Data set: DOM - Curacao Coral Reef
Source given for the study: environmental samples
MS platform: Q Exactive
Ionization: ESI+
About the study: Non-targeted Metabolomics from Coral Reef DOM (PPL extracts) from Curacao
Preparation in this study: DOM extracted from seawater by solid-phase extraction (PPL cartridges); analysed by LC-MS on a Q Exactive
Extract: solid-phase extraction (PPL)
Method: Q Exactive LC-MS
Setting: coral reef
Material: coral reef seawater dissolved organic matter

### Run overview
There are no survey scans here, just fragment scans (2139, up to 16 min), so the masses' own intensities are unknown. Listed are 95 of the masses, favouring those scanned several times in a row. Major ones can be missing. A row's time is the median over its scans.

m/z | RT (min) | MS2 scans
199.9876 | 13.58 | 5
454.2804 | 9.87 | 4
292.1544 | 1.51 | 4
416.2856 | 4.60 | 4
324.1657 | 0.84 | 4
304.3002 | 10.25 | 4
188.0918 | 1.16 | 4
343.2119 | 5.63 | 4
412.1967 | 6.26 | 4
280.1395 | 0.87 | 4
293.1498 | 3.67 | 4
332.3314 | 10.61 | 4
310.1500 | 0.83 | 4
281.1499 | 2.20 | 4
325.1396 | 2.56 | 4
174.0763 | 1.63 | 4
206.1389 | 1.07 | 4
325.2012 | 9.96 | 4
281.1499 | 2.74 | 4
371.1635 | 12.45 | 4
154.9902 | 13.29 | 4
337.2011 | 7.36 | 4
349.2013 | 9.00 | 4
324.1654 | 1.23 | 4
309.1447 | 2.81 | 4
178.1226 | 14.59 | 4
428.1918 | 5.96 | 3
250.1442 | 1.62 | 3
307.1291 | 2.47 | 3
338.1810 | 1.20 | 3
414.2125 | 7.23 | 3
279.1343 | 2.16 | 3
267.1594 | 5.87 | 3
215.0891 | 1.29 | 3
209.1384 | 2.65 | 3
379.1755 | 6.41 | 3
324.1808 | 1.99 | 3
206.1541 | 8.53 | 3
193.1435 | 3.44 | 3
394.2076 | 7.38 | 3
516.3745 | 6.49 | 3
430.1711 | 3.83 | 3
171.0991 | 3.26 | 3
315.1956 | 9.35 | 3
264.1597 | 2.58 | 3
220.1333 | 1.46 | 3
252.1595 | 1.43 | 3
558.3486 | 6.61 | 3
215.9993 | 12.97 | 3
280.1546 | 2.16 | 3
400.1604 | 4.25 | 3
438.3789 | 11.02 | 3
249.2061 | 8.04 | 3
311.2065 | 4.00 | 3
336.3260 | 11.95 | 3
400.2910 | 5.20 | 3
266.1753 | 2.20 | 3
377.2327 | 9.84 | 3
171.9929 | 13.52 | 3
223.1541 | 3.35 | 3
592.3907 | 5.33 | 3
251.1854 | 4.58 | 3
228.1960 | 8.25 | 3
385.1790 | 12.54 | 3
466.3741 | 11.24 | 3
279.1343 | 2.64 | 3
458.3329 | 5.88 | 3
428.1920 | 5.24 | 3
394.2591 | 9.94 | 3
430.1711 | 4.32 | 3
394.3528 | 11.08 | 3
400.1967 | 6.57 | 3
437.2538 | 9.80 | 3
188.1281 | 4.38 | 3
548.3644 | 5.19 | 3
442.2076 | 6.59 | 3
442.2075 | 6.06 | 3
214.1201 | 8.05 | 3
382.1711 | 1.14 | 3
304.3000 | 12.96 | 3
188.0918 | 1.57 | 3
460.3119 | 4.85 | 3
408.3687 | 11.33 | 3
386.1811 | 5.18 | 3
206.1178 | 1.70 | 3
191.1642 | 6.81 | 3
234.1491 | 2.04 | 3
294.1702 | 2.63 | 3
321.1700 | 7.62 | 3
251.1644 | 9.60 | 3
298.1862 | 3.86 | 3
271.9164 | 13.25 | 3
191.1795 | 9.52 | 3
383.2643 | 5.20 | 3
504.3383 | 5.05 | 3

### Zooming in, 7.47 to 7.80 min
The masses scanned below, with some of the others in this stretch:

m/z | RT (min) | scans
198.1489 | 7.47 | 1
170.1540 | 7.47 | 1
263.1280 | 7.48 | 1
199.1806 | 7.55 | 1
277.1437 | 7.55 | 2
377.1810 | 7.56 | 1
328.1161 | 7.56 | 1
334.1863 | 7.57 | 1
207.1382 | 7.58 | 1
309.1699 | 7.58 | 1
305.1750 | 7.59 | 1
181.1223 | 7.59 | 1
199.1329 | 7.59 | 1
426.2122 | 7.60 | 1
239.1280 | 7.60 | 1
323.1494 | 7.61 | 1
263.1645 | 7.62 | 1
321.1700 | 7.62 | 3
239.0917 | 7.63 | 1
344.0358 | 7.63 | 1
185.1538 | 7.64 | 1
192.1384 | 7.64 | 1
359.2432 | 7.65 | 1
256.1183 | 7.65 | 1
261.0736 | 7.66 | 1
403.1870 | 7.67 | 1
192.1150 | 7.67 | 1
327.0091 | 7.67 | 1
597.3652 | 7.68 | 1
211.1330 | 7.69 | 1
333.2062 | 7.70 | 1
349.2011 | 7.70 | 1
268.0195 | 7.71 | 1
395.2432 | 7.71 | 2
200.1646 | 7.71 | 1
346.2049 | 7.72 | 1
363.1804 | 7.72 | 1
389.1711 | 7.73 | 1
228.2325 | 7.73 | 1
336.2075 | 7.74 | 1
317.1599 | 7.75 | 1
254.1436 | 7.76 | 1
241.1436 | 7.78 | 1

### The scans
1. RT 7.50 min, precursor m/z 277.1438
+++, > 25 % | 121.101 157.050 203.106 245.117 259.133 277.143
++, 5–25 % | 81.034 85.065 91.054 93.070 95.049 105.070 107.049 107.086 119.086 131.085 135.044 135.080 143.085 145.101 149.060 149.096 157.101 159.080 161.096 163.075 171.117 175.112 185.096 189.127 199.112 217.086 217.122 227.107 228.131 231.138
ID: The ion is C16H21O4+.
Assigned peaks:
  277.143 C16H21O4+ (precursor)
  259.133 C16H19O3+ loss of H2O
  245.117 C15H17O3+ loss of CH4O
  231.138 C15H19O2+ loss of CH2O2
  227.107 C15H15O2+
  217.122 C14H17O2+ loss of C2H4O2
  217.086 C13H13O3+ loss of C3H8O
  203.106 C13H15O2+ loss of C3H6O2
  199.112 C14H15O+ loss of C2H6O3
  189.127 C13H17O+ loss of C3H4O3
  185.096 C13H13O+ loss of C3H8O3
  175.112 C12H15O+
  171.117 C13H15+
  163.075 C10H11O2+
  161.096 C11H13O+
  159.080 C11H11O+
  157.101 C12H13+
  157.050 C7H9O4+
  149.096 C10H13O+
  149.060 C9H9O2+
  145.101 C11H13+
  143.085 C11H11+
  135.080 C9H11O+
  135.044 C8H7O2+
  131.085 C10H11+
  121.101 C9H13+
  119.086 C9H11+
  107.086 C8H11+
  107.049 C7H7O+
  105.070 C8H9+
  95.049 C6H7O+
  93.070 C7H9+
  91.054 C7H7+
  85.065 C5H9O+
  81.034 C5H5O+

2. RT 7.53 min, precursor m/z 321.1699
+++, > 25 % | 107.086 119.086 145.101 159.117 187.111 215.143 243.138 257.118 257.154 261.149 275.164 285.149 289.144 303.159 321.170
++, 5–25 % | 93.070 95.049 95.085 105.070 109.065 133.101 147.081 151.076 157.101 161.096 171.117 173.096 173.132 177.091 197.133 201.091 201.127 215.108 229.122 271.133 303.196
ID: C18H25O5+; most likely C18H24O5 as [M+H]+. No structure assigned.
Assigned peaks:
  321.170 C18H25O5+ (precursor)
  303.159 C18H23O4+ loss of H2O
  289.144 C17H21O4+ loss of CH4O
  285.149 C18H21O3+ loss of 2 H2O
  275.164 C17H23O3+ loss of CH2O2
  271.133 C17H19O3+
  261.149 C16H21O3+ loss of C2H4O2
  257.154 C17H21O2+ loss of CH2O2 + H2O
  257.118 C16H17O3+
  243.138 C16H19O2+ loss of C2H6O3
  229.122 C15H17O2+ loss of C3H8O3
  215.143 C15H19O+
  215.108 C14H15O2+
  201.127 C14H17O+
  201.091 C13H13O2+
  197.133 C15H17+
  187.111 C13H15O+
  177.091 C11H13O2+
  173.132 C13H17+
  173.096 C12H13O+
  171.117 C13H15+
  161.096 C11H13O+
  159.117 C12H15+
  157.101 C12H13+
  151.076 C9H11O2+
  147.081 C10H11O+
  145.101 C11H13+
  133.101 C10H13+
  119.086 C9H11+
  109.065 C7H9O+
  107.086 C8H11+
  105.070 C8H9+
  95.085 C7H11+
  95.049 C6H7O+
  93.070 C7H9+

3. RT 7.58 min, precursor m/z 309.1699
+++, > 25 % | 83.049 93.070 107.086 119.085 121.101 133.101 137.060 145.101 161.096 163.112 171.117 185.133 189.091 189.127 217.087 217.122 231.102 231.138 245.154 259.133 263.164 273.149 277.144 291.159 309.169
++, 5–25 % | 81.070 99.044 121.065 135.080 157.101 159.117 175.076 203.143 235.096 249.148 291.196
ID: The ion is C17H25O5+.
Assigned peaks:
  309.169 C17H25O5+ (precursor)
  291.159 C17H23O4+ loss of H2O
  277.144 C16H21O4+ loss of CH4O
  273.149 C17H21O3+ loss of 2 H2O
  263.164 C16H23O3+ loss of CH2O2
  259.133 C16H19O3+
  249.148 C15H21O3+ loss of C2H4O2
  245.154 C16H21O2+ loss of CH2O2 + H2O
  235.096 C13H15O4+ loss of C4H10O
  231.138 C15H19O2+ loss of C2H6O3
  231.102 C14H15O3+
  217.122 C14H17O2+ loss of C3H8O3
  203.143 C14H19O+
  189.127 C13H17O+
  189.091 C12H13O2+
  185.133 C14H17+
  175.076 C11H11O2+
  171.117 C13H15+
  163.112 C11H15O+
  161.096 C11H13O+
  159.117 C12H15+
  157.101 C12H13+
  145.101 C11H13+
  137.060 C8H9O2+
  135.080 C9H11O+
  133.101 C10H13+
  121.101 C9H13+
  121.065 C8H9O+
  119.085 C9H11+
  107.086 C8H11+
  99.044 C5H7O2+
  93.070 C7H9+
  83.049 C5H7O+
  81.070 C6H9+

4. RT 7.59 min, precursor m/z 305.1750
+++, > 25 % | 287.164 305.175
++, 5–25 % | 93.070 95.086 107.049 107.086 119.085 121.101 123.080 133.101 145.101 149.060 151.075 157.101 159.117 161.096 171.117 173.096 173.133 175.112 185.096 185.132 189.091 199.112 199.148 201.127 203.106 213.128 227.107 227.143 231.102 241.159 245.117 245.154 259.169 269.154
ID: Level 3: related to the [M+H]+ ion of parthenolide, C=C1C(=O)OC2C1CCC(C)=CCCC1(C)OC21, with +C3H4O (+56.0262 Da). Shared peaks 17, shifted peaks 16. So [M+H]+ of C18H24O4. The scaffold is a hypothesis.
Assigned peaks:
  305.175 C18H25O4+ (precursor)
  287.164 C18H23O3+ loss of H2O
  269.154 C18H21O2+ loss of 2 H2O
  259.169 C17H23O2+ loss of CH2O2
  245.154 C16H21O2+ loss of C2H4O2
  245.117 C15H17O3+ loss of C3H8O
  241.159 C17H21O+ loss of CH2O2 + H2O
  231.102 C14H15O3+ loss of C4H10O
  227.143 C16H19O+ loss of C2H6O3
  227.107 C15H15O2+
  213.128 C15H17O+ loss of C3H8O3
  203.106 C13H15O2+
  201.127 C14H17O+
  199.112 C14H15O+
  189.091 C12H13O2+
  185.132 C14H17+
  185.096 C13H13O+
  175.112 C12H15O+
  173.096 C12H13O+
  171.117 C13H15+
  161.096 C11H13O+
  159.117 C12H15+
  157.101 C12H13+
  151.075 C9H11O2+
  145.101 C11H13+
  133.101 C10H13+
  123.080 C8H11O+
  121.101 C9H13+
  119.085 C9H11+
  107.086 C8H11+
  95.086 C7H11+
  93.070 C7H9+

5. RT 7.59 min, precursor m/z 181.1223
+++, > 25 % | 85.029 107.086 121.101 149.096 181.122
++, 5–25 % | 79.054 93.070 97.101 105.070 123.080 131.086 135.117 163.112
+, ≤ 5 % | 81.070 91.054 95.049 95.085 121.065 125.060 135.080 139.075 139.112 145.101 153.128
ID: The ion is C11H17O2+.
Assigned peaks:
  181.122 C11H17O2+ (precursor)
  163.112 C11H15O+ loss of H2O
  149.096 C10H13O+ loss of CH4O
  145.101 C11H13+ loss of 2 H2O
  139.112 C9H15O+ loss of C2H2O
  135.117 C10H15+ loss of CH2O2
  131.086 C10H11+
  125.060 C7H9O2+ loss of C4H8
  123.080 C8H11O+ loss of C3H6O
  121.101 C9H13+ loss of C2H4O2
  121.065 C8H9O+ loss of C3H8O
  107.086 C8H11+ loss of C3H6O2
  105.070 C8H9+ loss of C3H8O2
  97.101 C7H13+ loss of C4H4O2
  93.070 C7H9+ loss of C4H8O2
  91.054 C7H7+ loss of C4H10O2
  85.029 C4H5O2+ loss of C7H12
  79.054 C6H7+

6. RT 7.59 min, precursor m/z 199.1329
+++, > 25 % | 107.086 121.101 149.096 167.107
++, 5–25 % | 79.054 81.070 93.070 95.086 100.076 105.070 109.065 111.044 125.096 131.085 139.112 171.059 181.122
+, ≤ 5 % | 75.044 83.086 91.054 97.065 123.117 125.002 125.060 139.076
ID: C11H19O3+; most likely C11H18O3 as [M+H]+. No structure assigned.
Assigned peaks:
  181.122 C11H17O2+ loss of H2O
  167.107 C10H15O2+ loss of CH4O
  149.096 C10H13O+
  139.112 C9H15O+ loss of C2H4O2
  131.085 C10H11+
  125.096 C8H13O+ loss of C3H6O2
  121.101 C9H13+ loss of C2H6O3
  111.044 C6H7O2+ loss of C5H12O
  109.065 C7H9O+ loss of C4H10O2
  107.086 C8H11+ loss of C3H8O3
  105.070 C8H9+
  95.086 C7H11+
  93.070 C7H9+
  81.070 C6H9+
  79.054 C6H7+

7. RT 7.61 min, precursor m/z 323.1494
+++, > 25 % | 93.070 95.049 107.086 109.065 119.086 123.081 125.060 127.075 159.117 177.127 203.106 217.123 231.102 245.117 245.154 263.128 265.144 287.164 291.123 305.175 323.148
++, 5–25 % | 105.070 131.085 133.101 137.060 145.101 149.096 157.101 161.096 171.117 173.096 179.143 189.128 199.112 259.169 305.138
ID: The ion is C17H23O6+.
Assigned peaks:
  323.148 C17H23O6+ (precursor)
  305.138 C17H21O5+ loss of H2O
  291.123 C16H19O5+ loss of CH4O
  265.144 C15H21O4+ loss of C2H2O2
  263.128 C15H19O4+ loss of C2H4O2
  245.154 C16H21O2+ loss of CH2O4
  245.117 C15H17O3+ loss of C2H6O3
  231.102 C14H15O3+ loss of C3H8O3
  217.123 C14H17O2+
  203.106 C13H15O2+
  199.112 C14H15O+
  189.128 C13H17O+
  179.143 C12H19O+
  177.127 C12H17O+
  173.096 C12H13O+
  171.117 C13H15+
  161.096 C11H13O+
  159.117 C12H15+
  157.101 C12H13+
  149.096 C10H13O+
  145.101 C11H13+
  137.060 C8H9O2+
  133.101 C10H13+
  131.085 C10H11+
  127.075 C7H11O2+
  125.060 C7H9O2+
  123.081 C8H11O+
  119.086 C9H11+
  109.065 C7H9O+
  107.086 C8H11+
  105.070 C8H9+
  95.049 C6H7O+
  93.070 C7H9+

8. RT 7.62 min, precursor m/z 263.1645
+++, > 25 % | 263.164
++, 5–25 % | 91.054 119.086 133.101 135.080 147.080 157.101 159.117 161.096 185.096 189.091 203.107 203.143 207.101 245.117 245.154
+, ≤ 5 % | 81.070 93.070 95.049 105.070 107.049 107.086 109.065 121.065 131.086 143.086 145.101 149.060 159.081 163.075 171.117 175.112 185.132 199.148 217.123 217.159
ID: The ion is C16H23O3+.
Assigned peaks:
  263.164 C16H23O3+ (precursor)
  245.154 C16H21O2+ loss of H2O
  217.159 C15H21O+ loss of CH2O2
  217.123 C14H17O2+ loss of C2H6O
  207.101 C12H15O3+ loss of C4H8
  203.143 C14H19O+ loss of C2H4O2
  203.107 C13H15O2+ loss of C3H8O
  199.148 C15H19+ loss of CH2O2 + H2O
  189.091 C12H13O2+ loss of C4H10O
  185.132 C14H17+ loss of C2H6O3
  185.096 C13H13O+
  175.112 C12H15O+ loss of C4H8O2
  171.117 C13H15+ loss of C3H8O3
  163.075 C10H11O2+
  161.096 C11H13O+
  159.117 C12H15+
  159.081 C11H11O+
  157.101 C12H13+
  149.060 C9H9O2+
  147.080 C10H11O+
  145.101 C11H13+
  143.086 C11H11+
  135.080 C9H11O+
  133.101 C10H13+
  131.086 C10H11+
  121.065 C8H9O+
  119.086 C9H11+
  109.065 C7H9O+
  107.086 C8H11+
  107.049 C7H7O+
  105.070 C8H9+
  95.049 C6H7O+
  93.070 C7H9+
  91.054 C7H7+
  81.070 C6H9+

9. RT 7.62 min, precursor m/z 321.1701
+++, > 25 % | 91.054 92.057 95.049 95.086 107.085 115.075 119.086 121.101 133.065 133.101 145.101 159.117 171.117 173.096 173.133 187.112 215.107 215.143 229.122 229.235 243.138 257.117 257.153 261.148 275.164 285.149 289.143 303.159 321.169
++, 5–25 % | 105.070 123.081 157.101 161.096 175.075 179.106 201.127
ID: The ion is C18H25O5+.
Assigned peaks:
  321.169 C18H25O5+ (precursor)
  303.159 C18H23O4+ loss of H2O
  289.143 C17H21O4+ loss of CH4O
  285.149 C18H21O3+ loss of 2 H2O
  275.164 C17H23O3+ loss of CH2O2
  261.148 C16H21O3+ loss of C2H4O2
  257.153 C17H21O2+ loss of CH2O2 + H2O
  257.117 C16H17O3+
  243.138 C16H19O2+ loss of C2H6O3
  229.122 C15H17O2+ loss of C3H8O3
  215.143 C15H19O+
  215.107 C14H15O2+
  201.127 C14H17O+
  187.112 C13H15O+
  179.106 C11H15O2+
  175.075 C11H11O2+
  173.133 C13H17+
  173.096 C12H13O+
  171.117 C13H15+
  161.096 C11H13O+
  159.117 C12H15+
  157.101 C12H13+
  145.101 C11H13+
  133.101 C10H13+
  133.065 C9H9O+
  123.081 C8H11O+
  121.101 C9H13+
  119.086 C9H11+
  115.075 C6H11O2+
  107.085 C8H11+
  105.070 C8H9+
  95.086 C7H11+
  95.049 C6H7O+
  91.054 C7H7+

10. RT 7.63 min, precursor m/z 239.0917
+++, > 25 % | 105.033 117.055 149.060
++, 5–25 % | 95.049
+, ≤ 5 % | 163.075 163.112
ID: C12H15O5+; most likely C12H14O5 as [M+H]+. No structure assigned.
Assigned peaks:
  163.075 C10H11O2+ loss of C2H4O3
  149.060 C9H9O2+ loss of C3H6O3
  117.055 C5H9O3+
  105.033 C7H5O+
  95.049 C6H7O+

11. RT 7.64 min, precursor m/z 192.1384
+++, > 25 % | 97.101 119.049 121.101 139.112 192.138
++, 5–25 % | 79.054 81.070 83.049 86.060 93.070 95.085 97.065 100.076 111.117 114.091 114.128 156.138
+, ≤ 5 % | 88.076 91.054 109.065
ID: The ion is C12H18NO+. Class: Benzene and substituted derivatives.
Assigned peaks:
  192.138 C12H18NO+ (precursor)
  139.112 C9H15O+ loss of C3H3N
  121.101 C9H13+ loss of C3H5NO
  119.049 C8H7O+ loss of C4H11N
  114.091 C6H12NO+ loss of C6H6
  111.117 C8H15+ loss of C4H3NO
  100.076 C5H10NO+ loss of C7H8
  97.101 C7H13+ loss of C5H5NO
  97.065 C6H9O+ loss of C6H9N
  95.085 C7H11+ loss of C5H7NO
  93.070 C7H9+ loss of C5H9NO
  86.060 C4H8NO+
  83.049 C5H7O+
  81.070 C6H9+
  79.054 C6H7+

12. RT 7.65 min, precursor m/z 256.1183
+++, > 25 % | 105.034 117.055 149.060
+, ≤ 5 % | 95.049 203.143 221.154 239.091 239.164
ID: Comes out with scan 10, and the two masses fit one molecule, C12H14O5, as [M+H]+ there and [M+NH4]+ here. That would make the ion C12H18NO5+.
Assigned peaks:
  149.060 C9H9O2+
  117.055 C5H9O3+
  105.034 C7H5O+

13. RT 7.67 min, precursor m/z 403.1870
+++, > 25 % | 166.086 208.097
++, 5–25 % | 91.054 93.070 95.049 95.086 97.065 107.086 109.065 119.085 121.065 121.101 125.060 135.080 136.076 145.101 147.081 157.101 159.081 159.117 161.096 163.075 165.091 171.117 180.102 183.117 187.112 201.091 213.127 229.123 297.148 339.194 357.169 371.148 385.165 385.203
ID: Ion formula probably C21H27N2O6+.
Assigned peaks:
  297.148 C19H21O3+
  229.123 C15H17O2+
  213.127 C15H17O+
  208.097 C11H14NO3+
  201.091 C13H13O2+
  187.112 C13H15O+
  183.117 C14H15+
  180.102 C10H14NO2+
  171.117 C13H15+
  166.086 C9H12NO2+
  165.091 C10H13O2+
  163.075 C10H11O2+
  161.096 C11H13O+
  159.117 C12H15+
  159.081 C11H11O+
  157.101 C12H13+
  147.081 C10H11O+
  145.101 C11H13+
  136.076 C8H10NO+
  135.080 C9H11O+
  125.060 C7H9O2+
  121.101 C9H13+
  121.065 C8H9O+
  119.085 C9H11+
  109.065 C7H9O+
  107.086 C8H11+
  97.065 C6H9O+
  95.086 C7H11+
  95.049 C6H7O+
  93.070 C7H9+
  91.054 C7H7+
Ranked candidates for C21H26N2O6 [M+H]+:
  COc1ccccc1NC(=O)C(C)OC(=O)CCN1C(=O)C2CCCCC2C1=O 8%
  CCOc1ccccc1NC(=O)COC(=O)CCN1C(=O)C2CCCCC2C1=O 6%
  other 86%

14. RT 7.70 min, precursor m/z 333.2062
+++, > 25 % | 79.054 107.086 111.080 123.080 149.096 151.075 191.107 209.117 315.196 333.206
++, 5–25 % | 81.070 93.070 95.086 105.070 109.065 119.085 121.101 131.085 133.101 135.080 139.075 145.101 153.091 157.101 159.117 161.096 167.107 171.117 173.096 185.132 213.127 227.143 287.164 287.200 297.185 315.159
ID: The ion is C20H29O4+.
Assigned peaks:
  333.206 C20H29O4+ (precursor)
  315.196 C20H27O3+ loss of H2O
  297.185 C20H25O2+ loss of 2 H2O
  287.200 C19H27O2+ loss of CH2O2
  287.164 C18H23O3+ loss of C2H6O
  227.143 C16H19O+
  213.127 C15H17O+
  209.117 C12H17O3+
  191.107 C12H15O2+
  185.132 C14H17+
  173.096 C12H13O+
  171.117 C13H15+
  167.107 C10H15O2+
  161.096 C11H13O+
  159.117 C12H15+
  157.101 C12H13+
  153.091 C9H13O2+
  151.075 C9H11O2+
  149.096 C10H13O+
  145.101 C11H13+
  139.075 C8H11O2+
  135.080 C9H11O+
  133.101 C10H13+
  131.085 C10H11+
  123.080 C8H11O+
  121.101 C9H13+
  119.085 C9H11+
  111.080 C7H11O+
  109.065 C7H9O+
  107.086 C8H11+
  105.070 C8H9+
  95.086 C7H11+
  93.070 C7H9+
  81.070 C6H9+
  79.054 C6H7+

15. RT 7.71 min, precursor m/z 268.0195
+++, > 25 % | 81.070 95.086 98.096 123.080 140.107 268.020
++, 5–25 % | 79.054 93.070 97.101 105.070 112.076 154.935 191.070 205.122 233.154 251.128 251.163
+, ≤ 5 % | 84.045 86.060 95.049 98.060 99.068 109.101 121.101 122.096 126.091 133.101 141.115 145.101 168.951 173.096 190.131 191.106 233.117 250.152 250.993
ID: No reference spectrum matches. No confident formula.

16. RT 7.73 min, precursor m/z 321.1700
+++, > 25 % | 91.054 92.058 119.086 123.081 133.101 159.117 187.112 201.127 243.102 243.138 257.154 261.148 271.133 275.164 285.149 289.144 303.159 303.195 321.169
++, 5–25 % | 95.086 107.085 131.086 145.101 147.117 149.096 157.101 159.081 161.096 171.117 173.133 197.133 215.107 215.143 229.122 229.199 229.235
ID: The ion is C18H25O5+.
Assigned peaks:
  321.169 C18H25O5+ (precursor)
  303.159 C18H23O4+ loss of H2O
  289.144 C17H21O4+ loss of CH4O
  285.149 C18H21O3+ loss of 2 H2O
  275.164 C17H23O3+ loss of CH2O2
  271.133 C17H19O3+
  261.148 C16H21O3+ loss of C2H4O2
  257.154 C17H21O2+ loss of CH2O2 + H2O
  243.138 C16H19O2+ loss of C2H6O3
  243.102 C15H15O3+
  229.122 C15H17O2+ loss of C3H8O3
  215.143 C15H19O+
  215.107 C14H15O2+
  201.127 C14H17O+
  197.133 C15H17+
  187.112 C13H15O+
  173.133 C13H17+
  171.117 C13H15+
  161.096 C11H13O+
  159.117 C12H15+
  159.081 C11H11O+
  157.101 C12H13+
  149.096 C10H13O+
  147.117 C11H15+
  145.101 C11H13+
  133.101 C10H13+
  131.086 C10H11+
  123.081 C8H11O+
  119.086 C9H11+
  107.085 C8H11+
  95.086 C7H11+
  91.054 C7H7+

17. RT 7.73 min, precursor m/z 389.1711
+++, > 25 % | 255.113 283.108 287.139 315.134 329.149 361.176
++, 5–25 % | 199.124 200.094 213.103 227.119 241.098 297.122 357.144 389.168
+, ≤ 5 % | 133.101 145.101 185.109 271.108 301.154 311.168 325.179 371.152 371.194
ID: C20H25N2O6+; most likely C20H24N2O6 as [M+H]+. No structure assigned.
Assigned peaks:
  389.168 C20H25N2O6+ (precursor)
  361.176 C19H25N2O5+ loss of CO
  357.144 C19H21N2O5+ loss of CH4O
  329.149 C18H21N2O4+ loss of C2H4O2
  315.134 C17H19N2O4+ loss of C3H6O2
  297.122 C17H17N2O3+ loss of C3H8O3
  287.139 C16H19N2O3+
  283.108 C16H15N2O3+
  255.113 C15H15N2O2+
  227.119 C14H15N2O+
  213.103 C13H13N2O+

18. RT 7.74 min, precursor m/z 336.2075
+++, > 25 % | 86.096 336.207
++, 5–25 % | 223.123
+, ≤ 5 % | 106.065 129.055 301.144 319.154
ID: The ion is C21H26N3O+.
Assigned peaks:
  336.207 C21H26N3O+ (precursor)
  223.123 C15H15N2+
  106.065 C7H8N+
  86.096 C5H12N+

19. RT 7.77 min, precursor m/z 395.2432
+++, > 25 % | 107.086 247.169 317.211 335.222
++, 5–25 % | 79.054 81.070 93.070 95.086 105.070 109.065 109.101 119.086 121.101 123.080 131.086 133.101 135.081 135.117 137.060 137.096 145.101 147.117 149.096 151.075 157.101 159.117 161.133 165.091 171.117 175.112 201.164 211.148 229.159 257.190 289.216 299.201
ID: C22H35O6+; most likely C22H34O6 as [M+H]+. No structure assigned.
Assigned peaks:
  335.222 C20H31O4+ loss of C2H4O2
  317.211 C20H29O3+ loss of C2H6O3
  299.201 C20H27O2+
  289.216 C19H29O2+
  257.190 C18H25O+
  247.169 C16H23O2+
  229.159 C16H21O+
  211.148 C16H19+
  201.164 C15H21+
  175.112 C12H15O+
  171.117 C13H15+
  165.091 C10H13O2+
  161.133 C12H17+
  159.117 C12H15+
  157.101 C12H13+
  151.075 C9H11O2+
  149.096 C10H13O+
  147.117 C11H15+
  145.101 C11H13+
  137.096 C9H13O+
  137.060 C8H9O2+
  135.117 C10H15+
  135.081 C9H11O+
  133.101 C10H13+
  131.086 C10H11+
  123.080 C8H11O+
  121.101 C9H13+
  119.086 C9H11+
  109.101 C8H13+
  109.065 C7H9O+
  107.086 C8H11+
  105.070 C8H9+
  95.086 C7H11+
  93.070 C7H9+
  81.070 C6H9+
  79.054 C6H7+

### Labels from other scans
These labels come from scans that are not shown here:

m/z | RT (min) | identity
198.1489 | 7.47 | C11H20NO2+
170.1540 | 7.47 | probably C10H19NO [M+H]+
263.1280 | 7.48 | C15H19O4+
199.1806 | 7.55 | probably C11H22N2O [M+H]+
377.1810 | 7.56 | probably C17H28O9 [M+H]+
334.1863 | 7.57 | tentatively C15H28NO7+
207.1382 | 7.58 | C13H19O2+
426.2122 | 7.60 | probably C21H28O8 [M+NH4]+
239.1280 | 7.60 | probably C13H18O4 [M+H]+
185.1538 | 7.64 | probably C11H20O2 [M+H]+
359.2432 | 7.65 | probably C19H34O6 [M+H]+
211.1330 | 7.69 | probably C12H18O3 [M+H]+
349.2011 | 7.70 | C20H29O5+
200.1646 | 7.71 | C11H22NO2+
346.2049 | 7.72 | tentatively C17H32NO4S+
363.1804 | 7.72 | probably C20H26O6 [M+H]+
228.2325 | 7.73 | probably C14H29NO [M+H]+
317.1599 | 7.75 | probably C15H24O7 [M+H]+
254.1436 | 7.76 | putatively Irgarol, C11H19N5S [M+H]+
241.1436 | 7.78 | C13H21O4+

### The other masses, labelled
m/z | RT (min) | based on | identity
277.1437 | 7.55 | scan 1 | C16H21O4+
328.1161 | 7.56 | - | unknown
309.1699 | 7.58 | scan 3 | C17H25O5+
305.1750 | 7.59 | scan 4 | probably C18H24O4 [M+H]+
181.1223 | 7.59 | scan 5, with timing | probably [M+H-H2O]+ of the molecule that gives 199.1329 (C11H18O3)
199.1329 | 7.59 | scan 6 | probably C11H18O3 [M+H]+
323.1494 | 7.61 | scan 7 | C17H23O6+
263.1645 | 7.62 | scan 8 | C16H23O3+
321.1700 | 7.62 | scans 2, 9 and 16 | probably C18H24O5 [M+H]+
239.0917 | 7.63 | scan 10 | probably C12H14O5 [M+H]+
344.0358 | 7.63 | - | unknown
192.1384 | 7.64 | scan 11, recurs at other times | C12H18NO+ (perhaps background, or a peak's tail)
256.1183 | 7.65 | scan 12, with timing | probably [M+NH4]+ of the molecule that gives 239.0917 (C12H14O5)
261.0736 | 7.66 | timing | probably [M+Na]+ of the molecule that gives 239.0917 (C12H14O5)
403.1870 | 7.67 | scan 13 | tentatively C21H27N2O6+
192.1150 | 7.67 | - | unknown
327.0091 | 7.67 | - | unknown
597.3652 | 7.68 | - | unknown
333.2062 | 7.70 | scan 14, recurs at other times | C20H29O4+ (perhaps background, or a peak's tail)
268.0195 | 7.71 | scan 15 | unknown
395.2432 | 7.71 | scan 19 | probably C22H34O6 [M+H]+
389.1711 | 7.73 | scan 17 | probably C20H24N2O6 [M+H]+
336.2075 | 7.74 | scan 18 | C21H26N3O+

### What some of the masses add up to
- At 7.59 min, 2 masses probably come from one molecule, C11H18O3: 199.1329 [M+H]+ and 181.1223 [M+H-H2O]+.
- At 7.63 min, 3 masses probably come from one molecule, C12H14O5: 239.0917 [M+H]+, 261.0736 [M+Na]+ and 256.1183 [M+NH4]+.